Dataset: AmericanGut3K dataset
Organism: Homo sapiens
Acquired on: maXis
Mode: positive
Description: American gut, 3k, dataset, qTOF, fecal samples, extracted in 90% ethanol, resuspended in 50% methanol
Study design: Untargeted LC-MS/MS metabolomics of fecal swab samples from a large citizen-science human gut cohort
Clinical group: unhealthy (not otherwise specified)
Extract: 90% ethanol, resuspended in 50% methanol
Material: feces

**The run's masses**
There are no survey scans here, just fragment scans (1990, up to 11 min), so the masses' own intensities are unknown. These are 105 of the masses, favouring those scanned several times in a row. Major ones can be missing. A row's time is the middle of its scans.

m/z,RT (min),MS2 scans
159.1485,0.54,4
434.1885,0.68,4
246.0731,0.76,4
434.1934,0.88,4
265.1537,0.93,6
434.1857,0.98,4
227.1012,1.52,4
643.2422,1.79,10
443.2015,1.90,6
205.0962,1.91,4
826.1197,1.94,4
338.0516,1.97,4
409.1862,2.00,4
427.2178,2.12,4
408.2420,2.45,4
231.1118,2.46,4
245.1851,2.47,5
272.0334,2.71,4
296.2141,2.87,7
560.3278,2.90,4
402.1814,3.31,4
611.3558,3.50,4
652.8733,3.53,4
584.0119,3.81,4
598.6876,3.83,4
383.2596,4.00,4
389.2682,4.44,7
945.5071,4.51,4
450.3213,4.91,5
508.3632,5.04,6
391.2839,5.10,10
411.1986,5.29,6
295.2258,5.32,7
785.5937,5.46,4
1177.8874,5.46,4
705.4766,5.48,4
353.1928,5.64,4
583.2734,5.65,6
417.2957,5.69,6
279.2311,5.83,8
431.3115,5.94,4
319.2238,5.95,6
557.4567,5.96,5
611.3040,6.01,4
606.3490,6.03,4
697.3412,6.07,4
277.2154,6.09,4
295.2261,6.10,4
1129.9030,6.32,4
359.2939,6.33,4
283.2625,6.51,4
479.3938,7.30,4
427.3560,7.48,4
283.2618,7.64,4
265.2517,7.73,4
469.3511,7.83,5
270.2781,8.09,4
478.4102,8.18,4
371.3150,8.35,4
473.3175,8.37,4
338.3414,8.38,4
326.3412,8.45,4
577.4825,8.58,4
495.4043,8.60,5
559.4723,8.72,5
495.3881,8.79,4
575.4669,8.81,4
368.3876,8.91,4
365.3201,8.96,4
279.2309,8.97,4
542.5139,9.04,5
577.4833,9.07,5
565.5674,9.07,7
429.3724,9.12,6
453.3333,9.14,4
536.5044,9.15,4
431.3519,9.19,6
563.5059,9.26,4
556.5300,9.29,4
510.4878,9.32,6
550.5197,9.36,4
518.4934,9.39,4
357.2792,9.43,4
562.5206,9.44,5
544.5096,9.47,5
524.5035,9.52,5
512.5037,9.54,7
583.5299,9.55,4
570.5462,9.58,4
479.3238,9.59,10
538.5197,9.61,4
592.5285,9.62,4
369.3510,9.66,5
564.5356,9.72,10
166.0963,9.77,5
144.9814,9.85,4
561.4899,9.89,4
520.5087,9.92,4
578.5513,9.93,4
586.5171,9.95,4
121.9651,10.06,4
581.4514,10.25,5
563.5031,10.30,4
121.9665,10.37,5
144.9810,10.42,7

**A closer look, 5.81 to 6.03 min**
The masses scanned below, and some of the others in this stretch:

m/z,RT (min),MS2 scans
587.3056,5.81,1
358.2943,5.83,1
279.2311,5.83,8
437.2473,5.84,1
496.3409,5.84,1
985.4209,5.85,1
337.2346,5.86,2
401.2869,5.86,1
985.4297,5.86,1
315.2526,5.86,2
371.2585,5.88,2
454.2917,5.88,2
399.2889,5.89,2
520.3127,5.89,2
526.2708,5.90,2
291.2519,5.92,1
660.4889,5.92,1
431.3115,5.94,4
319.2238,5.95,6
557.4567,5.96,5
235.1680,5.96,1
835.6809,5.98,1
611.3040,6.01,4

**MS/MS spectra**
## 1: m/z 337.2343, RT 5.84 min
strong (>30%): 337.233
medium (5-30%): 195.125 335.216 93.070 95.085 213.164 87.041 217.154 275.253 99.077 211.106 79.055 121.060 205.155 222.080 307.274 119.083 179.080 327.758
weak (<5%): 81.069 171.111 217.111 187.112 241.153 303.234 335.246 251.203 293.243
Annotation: Ion formula probably C20H33O4+. A better scan would help confirm this.

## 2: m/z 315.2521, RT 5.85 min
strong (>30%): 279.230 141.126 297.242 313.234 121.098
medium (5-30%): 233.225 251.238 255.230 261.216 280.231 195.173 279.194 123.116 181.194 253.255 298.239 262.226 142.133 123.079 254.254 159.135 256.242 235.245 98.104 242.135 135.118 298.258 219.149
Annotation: C18H35O4+; most likely C18H34O4 as [M+H]+. No structure assigned.
Assigned peaks:
297.242: C18H33O3+
279.230: C18H31O2+
255.230: C16H31O2+
233.225: C17H29+
195.173: C13H23O+
181.194: C13H25+
141.126: C9H17O+
123.116: C9H15+
123.079: C8H11O+

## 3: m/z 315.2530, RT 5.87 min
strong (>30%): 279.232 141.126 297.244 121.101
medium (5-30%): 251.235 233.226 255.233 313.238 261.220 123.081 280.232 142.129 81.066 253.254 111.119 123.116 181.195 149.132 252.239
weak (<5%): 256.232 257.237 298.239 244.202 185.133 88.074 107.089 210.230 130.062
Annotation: C18H35O4+; most likely C18H34O4 as [M+H]+. No structure assigned.
Assigned peaks:
279.232: C18H31O2+
261.220: C18H29O+
251.235: C17H31O+
233.226: C17H29+
181.195: C13H25+
149.132: C11H17+
141.126: C9H17O+
123.116: C9H15+
123.081: C8H11O+
121.101: C9H13+

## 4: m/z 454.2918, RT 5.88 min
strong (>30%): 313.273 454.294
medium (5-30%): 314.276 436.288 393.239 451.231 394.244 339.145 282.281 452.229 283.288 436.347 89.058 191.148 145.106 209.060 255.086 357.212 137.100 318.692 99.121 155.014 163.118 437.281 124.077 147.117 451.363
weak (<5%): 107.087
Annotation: lysophosphatidylethanolamine; LPE 16:0; C21H44NO7P; [M+H]+.
Assigned peaks:
454.294: C21H45NO7P+ precursor
393.239: C19H38O6P+
313.273: C19H37O3+
147.117: C11H15+
89.058: C4H9O2+

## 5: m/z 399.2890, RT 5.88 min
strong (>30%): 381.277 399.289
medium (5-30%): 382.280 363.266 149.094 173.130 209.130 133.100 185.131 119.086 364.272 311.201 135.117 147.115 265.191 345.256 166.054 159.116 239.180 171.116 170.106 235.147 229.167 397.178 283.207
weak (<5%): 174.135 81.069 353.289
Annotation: Ion formula probably C26H39O3+.
Candidates for C26H38O3 [M+H]+, with the chance of each:
C=C1CCC(C)(C(C)CC(=O)O)C12CCC1=C2CCC2C(C)(C)C(=O)CCC12C, p=0.06
C=C(C)CCC(C)C1CCC2C3C(=O)CC4CC(=O)CCC4(C)C3CC(=O)C12C, p=0.04
other, p=0.90
Assigned peaks:
399.289: C26H39O3+ precursor
381.277: C26H37O2+
363.266: C26H35O+
345.256: C26H33+
209.130: C16H17+
185.131: C14H17+
173.130: C13H17+
171.116: C13H15+
159.116: C12H15+
149.094: C10H13O+
147.115: C11H15+
135.117: C10H15+
133.100: C10H13+
119.086: C9H11+
81.069: C6H9+

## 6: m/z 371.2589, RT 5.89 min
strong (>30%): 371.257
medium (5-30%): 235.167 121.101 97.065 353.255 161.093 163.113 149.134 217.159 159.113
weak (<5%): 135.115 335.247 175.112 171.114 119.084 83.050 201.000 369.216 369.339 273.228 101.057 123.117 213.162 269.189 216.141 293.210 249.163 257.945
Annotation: Ion formula probably C24H35O3+.

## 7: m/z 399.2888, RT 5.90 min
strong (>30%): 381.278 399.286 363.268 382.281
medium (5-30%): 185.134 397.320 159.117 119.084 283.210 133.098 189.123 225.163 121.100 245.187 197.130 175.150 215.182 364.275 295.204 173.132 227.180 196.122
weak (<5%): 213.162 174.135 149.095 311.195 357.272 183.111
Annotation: The ion is C26H39O3+.
Candidates, with the chance of each:
CC=C1C(=O)C2C(CCC3(C)C(C(C)CCC(=O)O)CCC23)C2(C)CCC(O)CC12 as [M+H-H2O]+, p=0.09
CC1(C)C(=O)CCC2(C)C3CCC4(C)C(C5COC(=O)C5)CCC4(C)C3=CCC12 as [M+H]+, p=0.05
other, p=0.86
Assigned peaks:
399.286: C26H39O3+ precursor
381.278: C26H37O2+
363.268: C26H35O+
295.204: C21H27O+
245.187: C17H25O+
225.163: C17H21+
213.162: C16H21+
197.130: C15H17+
173.132: C13H17+
149.095: C10H13O+
121.100: C9H13+
119.084: C9H11+

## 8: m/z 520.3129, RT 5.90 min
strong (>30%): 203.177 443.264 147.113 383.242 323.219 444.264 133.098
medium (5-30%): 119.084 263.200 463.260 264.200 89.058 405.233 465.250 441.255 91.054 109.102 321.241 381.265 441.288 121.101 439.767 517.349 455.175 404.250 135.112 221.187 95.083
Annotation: Ion formula probably C25H46NO10+. A better scan would help confirm this.
Assigned peaks:
443.264: C23H39O8+
383.242: C21H35O6+
323.219: C19H31O4+
321.241: C20H33O3+
263.200: C17H27O2+
221.187: C15H25O+
203.177: C15H23+
121.101: C9H13+
119.084: C9H11+
91.054: C7H7+
89.058: C4H9O2+

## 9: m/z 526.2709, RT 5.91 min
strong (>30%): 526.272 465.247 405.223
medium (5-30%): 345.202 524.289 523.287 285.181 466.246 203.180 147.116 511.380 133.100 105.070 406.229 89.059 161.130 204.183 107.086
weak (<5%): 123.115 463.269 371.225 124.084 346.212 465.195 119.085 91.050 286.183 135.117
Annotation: Neutral losses: C2H4O2 to 466.246. Fragments with one fitting formula: 147.116 C11H15+, 135.117 C10H15+, 119.085 C9H11+, 107.086 C8H11+, 105.070 C8H9+, 89.059 C4H9O2+. No confident formula. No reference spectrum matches.

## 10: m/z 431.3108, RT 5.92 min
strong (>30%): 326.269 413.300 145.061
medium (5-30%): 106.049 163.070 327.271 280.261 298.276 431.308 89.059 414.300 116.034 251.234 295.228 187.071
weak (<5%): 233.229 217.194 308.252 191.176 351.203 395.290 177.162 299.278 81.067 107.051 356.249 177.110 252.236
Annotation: C22H43N2O6+; most likely C22H42N2O6 as [M+H]+. No structure assigned.
Candidates for C22H42N2O6 [M+H]+, with the chance of each:
N-3-hydroxy-13-methyl-hexadecanoyl glycyl-serine, CC(C)CCCCCCCCCCCC(O)CC(=O)NCC(=O)NC(CO)C(=O)O, p=0.46
CCCCCCCCCCCCCCC(O)CC(=O)NCC(=O)NC(CO)C(=O)O (in silico), p=0.04
other, p=0.50
Assigned peaks:
413.300: C22H41N2O5+
326.269: C19H36NO3+
280.261: C18H34NO+
251.234: C17H31O+
187.071: C7H11N2O4+
163.070: C5H11N2O4+
145.061: C5H9N2O3+
116.034: C4H6NO3+
106.049: C3H8NO3+

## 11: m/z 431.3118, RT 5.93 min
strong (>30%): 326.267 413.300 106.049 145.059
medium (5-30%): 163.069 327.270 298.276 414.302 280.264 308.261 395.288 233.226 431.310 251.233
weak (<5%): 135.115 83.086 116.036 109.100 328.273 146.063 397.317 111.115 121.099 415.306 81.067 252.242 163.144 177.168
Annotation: C22H43N2O6+; most likely C22H42N2O6 as [M+H]+. No structure assigned.
Candidates for C22H42N2O6 [M+H]+, with the chance of each:
N-3-hydroxy-13-methyl-hexadecanoyl glycyl-serine, CC(C)CCCCCCCCCCCC(O)CC(=O)NCC(=O)NC(CO)C(=O)O, p=0.46
CCCCCCCCCCCCCCC(O)CC(=O)NCC(=O)NC(CO)C(=O)O (in silico), p=0.04
other, p=0.50
Assigned peaks:
431.310: C22H43N2O6+ precursor
413.300: C22H41N2O5+
395.288: C22H39N2O4+
326.267: C19H36NO3+
280.264: C18H34NO+
233.226: C17H29+
163.069: C5H11N2O4+
145.059: C5H9N2O3+
135.115: C10H15+
106.049: C3H8NO3+
83.086: C6H11+

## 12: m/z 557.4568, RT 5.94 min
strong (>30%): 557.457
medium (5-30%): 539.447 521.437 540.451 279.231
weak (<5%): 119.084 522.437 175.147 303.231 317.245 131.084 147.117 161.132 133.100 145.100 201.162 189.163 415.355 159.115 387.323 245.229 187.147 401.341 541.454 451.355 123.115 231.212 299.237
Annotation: Ion formula probably C36H61O4+.
Assigned peaks:
557.457: C36H61O4+ precursor
539.447: C36H59O3+
521.437: C36H57O2+
415.355: C28H47O2+
401.341: C27H45O2+
387.323: C26H43O2+
317.245: C21H33O2+
303.231: C20H31O2+
299.237: C21H31O+
279.231: C18H31O2+
201.162: C15H21+
189.163: C14H21+
187.147: C14H19+
175.147: C13H19+
161.132: C12H17+
159.115: C12H15+
147.117: C11H15+
145.100: C11H13+
133.100: C10H13+
131.084: C10H11+
119.084: C9H11+

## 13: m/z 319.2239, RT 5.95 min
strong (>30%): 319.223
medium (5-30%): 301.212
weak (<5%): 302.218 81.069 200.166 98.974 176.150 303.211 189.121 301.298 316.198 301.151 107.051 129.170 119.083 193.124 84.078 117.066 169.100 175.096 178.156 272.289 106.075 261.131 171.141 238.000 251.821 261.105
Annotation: Ion formula probably C18H32NaO3+.
Assigned peaks:
319.223: C18H32NaO3+ precursor
301.212: C18H30NaO2+
81.069: C6H9+

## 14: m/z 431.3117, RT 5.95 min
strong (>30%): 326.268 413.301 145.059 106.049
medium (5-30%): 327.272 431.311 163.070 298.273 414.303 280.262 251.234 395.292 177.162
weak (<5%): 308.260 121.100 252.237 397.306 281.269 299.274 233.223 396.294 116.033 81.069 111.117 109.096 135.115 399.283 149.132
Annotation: C22H43N2O6+; most likely C22H42N2O6 as [M+H]+. No structure assigned.
Candidates for C22H42N2O6 [M+H]+, with the chance of each:
N-3-hydroxy-13-methyl-hexadecanoyl glycyl-serine, CC(C)CCCCCCCCCCCC(O)CC(=O)NCC(=O)NC(CO)C(=O)O, p=0.46
CCCCCCCCCCCCCCC(O)CC(=O)NCC(=O)NC(CO)C(=O)O (in silico), p=0.04
other, p=0.50
Assigned peaks:
431.311: C22H43N2O6+ precursor
413.301: C22H41N2O5+
326.268: C19H36NO3+
298.273: C18H36NO2+
280.262: C18H34NO+
251.234: C17H31O+
177.162: C13H21+
163.070: C5H11N2O4+
145.059: C5H9N2O3+
106.049: C3H8NO3+

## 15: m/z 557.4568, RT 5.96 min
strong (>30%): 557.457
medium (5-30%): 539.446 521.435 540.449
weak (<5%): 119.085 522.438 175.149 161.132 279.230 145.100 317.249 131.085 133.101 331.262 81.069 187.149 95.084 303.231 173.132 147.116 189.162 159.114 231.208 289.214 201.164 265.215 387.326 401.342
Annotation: Ion formula probably C36H61O4+.
Assigned peaks:
557.457: C36H61O4+ precursor
539.446: C36H59O3+
521.435: C36H57O2+
401.342: C27H45O2+
387.326: C26H43O2+
331.262: C22H35O2+
303.231: C20H31O2+
289.214: C19H29O2+
279.230: C18H31O2+
265.215: C17H29O2+
231.208: C17H27+
201.164: C15H21+
189.162: C14H21+
173.132: C13H17+
161.132: C12H17+
147.116: C11H15+
145.100: C11H13+
133.101: C10H13+
131.085: C10H11+
119.085: C9H11+
95.084: C7H11+
81.069: C6H9+

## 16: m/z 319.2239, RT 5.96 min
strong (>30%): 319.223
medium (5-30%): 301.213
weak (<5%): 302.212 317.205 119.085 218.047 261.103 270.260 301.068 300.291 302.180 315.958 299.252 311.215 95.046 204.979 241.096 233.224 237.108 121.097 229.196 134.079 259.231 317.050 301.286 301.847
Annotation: The ion is C20H31O3+. A better scan would help confirm this.
Assigned peaks:
319.223: C20H31O3+ precursor
301.213: C20H29O2+
119.085: C9H11+

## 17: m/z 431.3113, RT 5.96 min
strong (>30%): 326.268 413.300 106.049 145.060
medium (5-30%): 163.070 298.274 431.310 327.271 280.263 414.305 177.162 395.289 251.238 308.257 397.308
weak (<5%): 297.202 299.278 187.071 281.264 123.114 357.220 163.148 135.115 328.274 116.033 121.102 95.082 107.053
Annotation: C22H43N2O6+; most likely C22H42N2O6 as [M+H]+. No structure assigned. Class: Carboxylic acids and derivatives.
Candidates for C22H42N2O6 [M+H]+, with the chance of each:
N-3-hydroxy-13-methyl-hexadecanoyl glycyl-serine, CC(C)CCCCCCCCCCCC(O)CC(=O)NCC(=O)NC(CO)C(=O)O, p=0.46
CCCCCCCCCCCCCCC(O)CC(=O)NCC(=O)NC(CO)C(=O)O (in silico), p=0.04
other, p=0.50
Assigned peaks:
431.310: C22H43N2O6+ precursor
413.300: C22H41N2O5+
395.289: C22H39N2O4+
326.268: C19H36NO3+
308.257: C19H34NO2+
298.274: C18H36NO2+
280.263: C18H34NO+
187.071: C7H11N2O4+
177.162: C13H21+
163.070: C5H11N2O4+
145.060: C5H9N2O3+
106.049: C3H8NO3+

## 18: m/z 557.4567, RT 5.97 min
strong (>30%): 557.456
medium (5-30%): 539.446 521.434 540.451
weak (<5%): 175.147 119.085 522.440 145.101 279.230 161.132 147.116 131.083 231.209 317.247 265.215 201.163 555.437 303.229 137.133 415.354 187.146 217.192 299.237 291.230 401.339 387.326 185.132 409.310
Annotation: The ion is C36H61O4+. Class: Fatty Acyls.
Assigned peaks:
557.456: C36H61O4+ precursor
539.446: C36H59O3+
521.434: C36H57O2+
415.354: C28H47O2+
401.339: C27H45O2+
387.326: C26H43O2+
317.247: C21H33O2+
303.229: C20H31O2+
299.237: C21H31O+
291.230: C19H31O2+
279.230: C18H31O2+
265.215: C17H29O2+
231.209: C17H27+
201.163: C15H21+
187.146: C14H19+
185.132: C14H17+
175.147: C13H19+
161.132: C12H17+
147.116: C11H15+
145.101: C11H13+
131.083: C10H11+
119.085: C9H11+

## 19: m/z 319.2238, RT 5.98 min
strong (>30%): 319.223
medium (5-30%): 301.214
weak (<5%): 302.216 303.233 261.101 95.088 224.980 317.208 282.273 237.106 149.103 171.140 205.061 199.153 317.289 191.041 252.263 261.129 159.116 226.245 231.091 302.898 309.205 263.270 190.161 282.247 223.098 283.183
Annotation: The ion is C20H31O3+. A better scan would help confirm this.
Assigned peaks:
319.223: C20H31O3+ precursor
301.214: C20H29O2+

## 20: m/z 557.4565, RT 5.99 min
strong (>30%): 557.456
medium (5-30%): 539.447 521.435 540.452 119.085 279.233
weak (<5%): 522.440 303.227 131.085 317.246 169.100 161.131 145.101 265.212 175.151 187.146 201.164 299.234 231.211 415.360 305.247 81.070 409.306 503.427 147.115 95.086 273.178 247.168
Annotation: The ion is C36H61O4+. Class: Fatty Acyls.
Assigned peaks:
557.456: C36H61O4+ precursor
539.447: C36H59O3+
521.435: C36H57O2+
317.246: C21H33O2+
305.247: C20H33O2+
299.234: C21H31O+
247.168: C16H23O2+
231.211: C17H27+
201.164: C15H21+
187.146: C14H19+
169.100: C13H13+
161.131: C12H17+
147.115: C11H15+
145.101: C11H13+
131.085: C10H11+
119.085: C9H11+
95.086: C7H11+
81.070: C6H9+

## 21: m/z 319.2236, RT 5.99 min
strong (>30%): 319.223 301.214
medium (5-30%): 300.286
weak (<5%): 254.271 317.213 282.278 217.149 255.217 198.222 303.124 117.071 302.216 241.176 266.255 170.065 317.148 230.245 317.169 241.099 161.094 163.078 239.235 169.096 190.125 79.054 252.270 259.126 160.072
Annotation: Ion formula probably C20H31O3+. A better scan would help confirm this.
Assigned peaks:
319.223: C20H31O3+ precursor
301.214: C20H29O2+
161.094: C11H13O+
79.054: C6H7+

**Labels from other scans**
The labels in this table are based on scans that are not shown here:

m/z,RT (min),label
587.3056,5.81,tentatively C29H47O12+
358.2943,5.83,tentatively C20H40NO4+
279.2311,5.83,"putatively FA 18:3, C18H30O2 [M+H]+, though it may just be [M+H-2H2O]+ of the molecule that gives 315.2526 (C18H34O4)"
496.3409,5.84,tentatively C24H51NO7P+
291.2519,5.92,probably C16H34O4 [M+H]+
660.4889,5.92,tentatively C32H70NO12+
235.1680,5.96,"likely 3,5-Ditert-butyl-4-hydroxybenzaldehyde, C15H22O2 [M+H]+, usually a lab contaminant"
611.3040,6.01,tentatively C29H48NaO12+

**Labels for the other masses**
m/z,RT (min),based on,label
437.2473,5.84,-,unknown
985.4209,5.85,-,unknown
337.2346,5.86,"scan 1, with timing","tentatively C20H33O4+, though it may just be [M+Na]+ of the molecule that gives 315.2526 (C18H34O4)"
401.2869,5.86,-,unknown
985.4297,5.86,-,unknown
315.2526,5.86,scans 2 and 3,probably C18H34O4 [M+H]+
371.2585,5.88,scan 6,tentatively C24H35O3+
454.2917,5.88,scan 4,"LPE 16:0, C21H44NO7P [M+H]+"
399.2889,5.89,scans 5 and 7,tentatively C26H39O3+
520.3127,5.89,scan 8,tentatively C25H46NO10+
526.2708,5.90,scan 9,unknown
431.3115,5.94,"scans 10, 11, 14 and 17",probably C22H42N2O6 [M+H]+
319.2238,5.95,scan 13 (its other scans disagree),tentatively C18H32NaO3+
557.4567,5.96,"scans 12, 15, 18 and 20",tentatively C36H61O4+
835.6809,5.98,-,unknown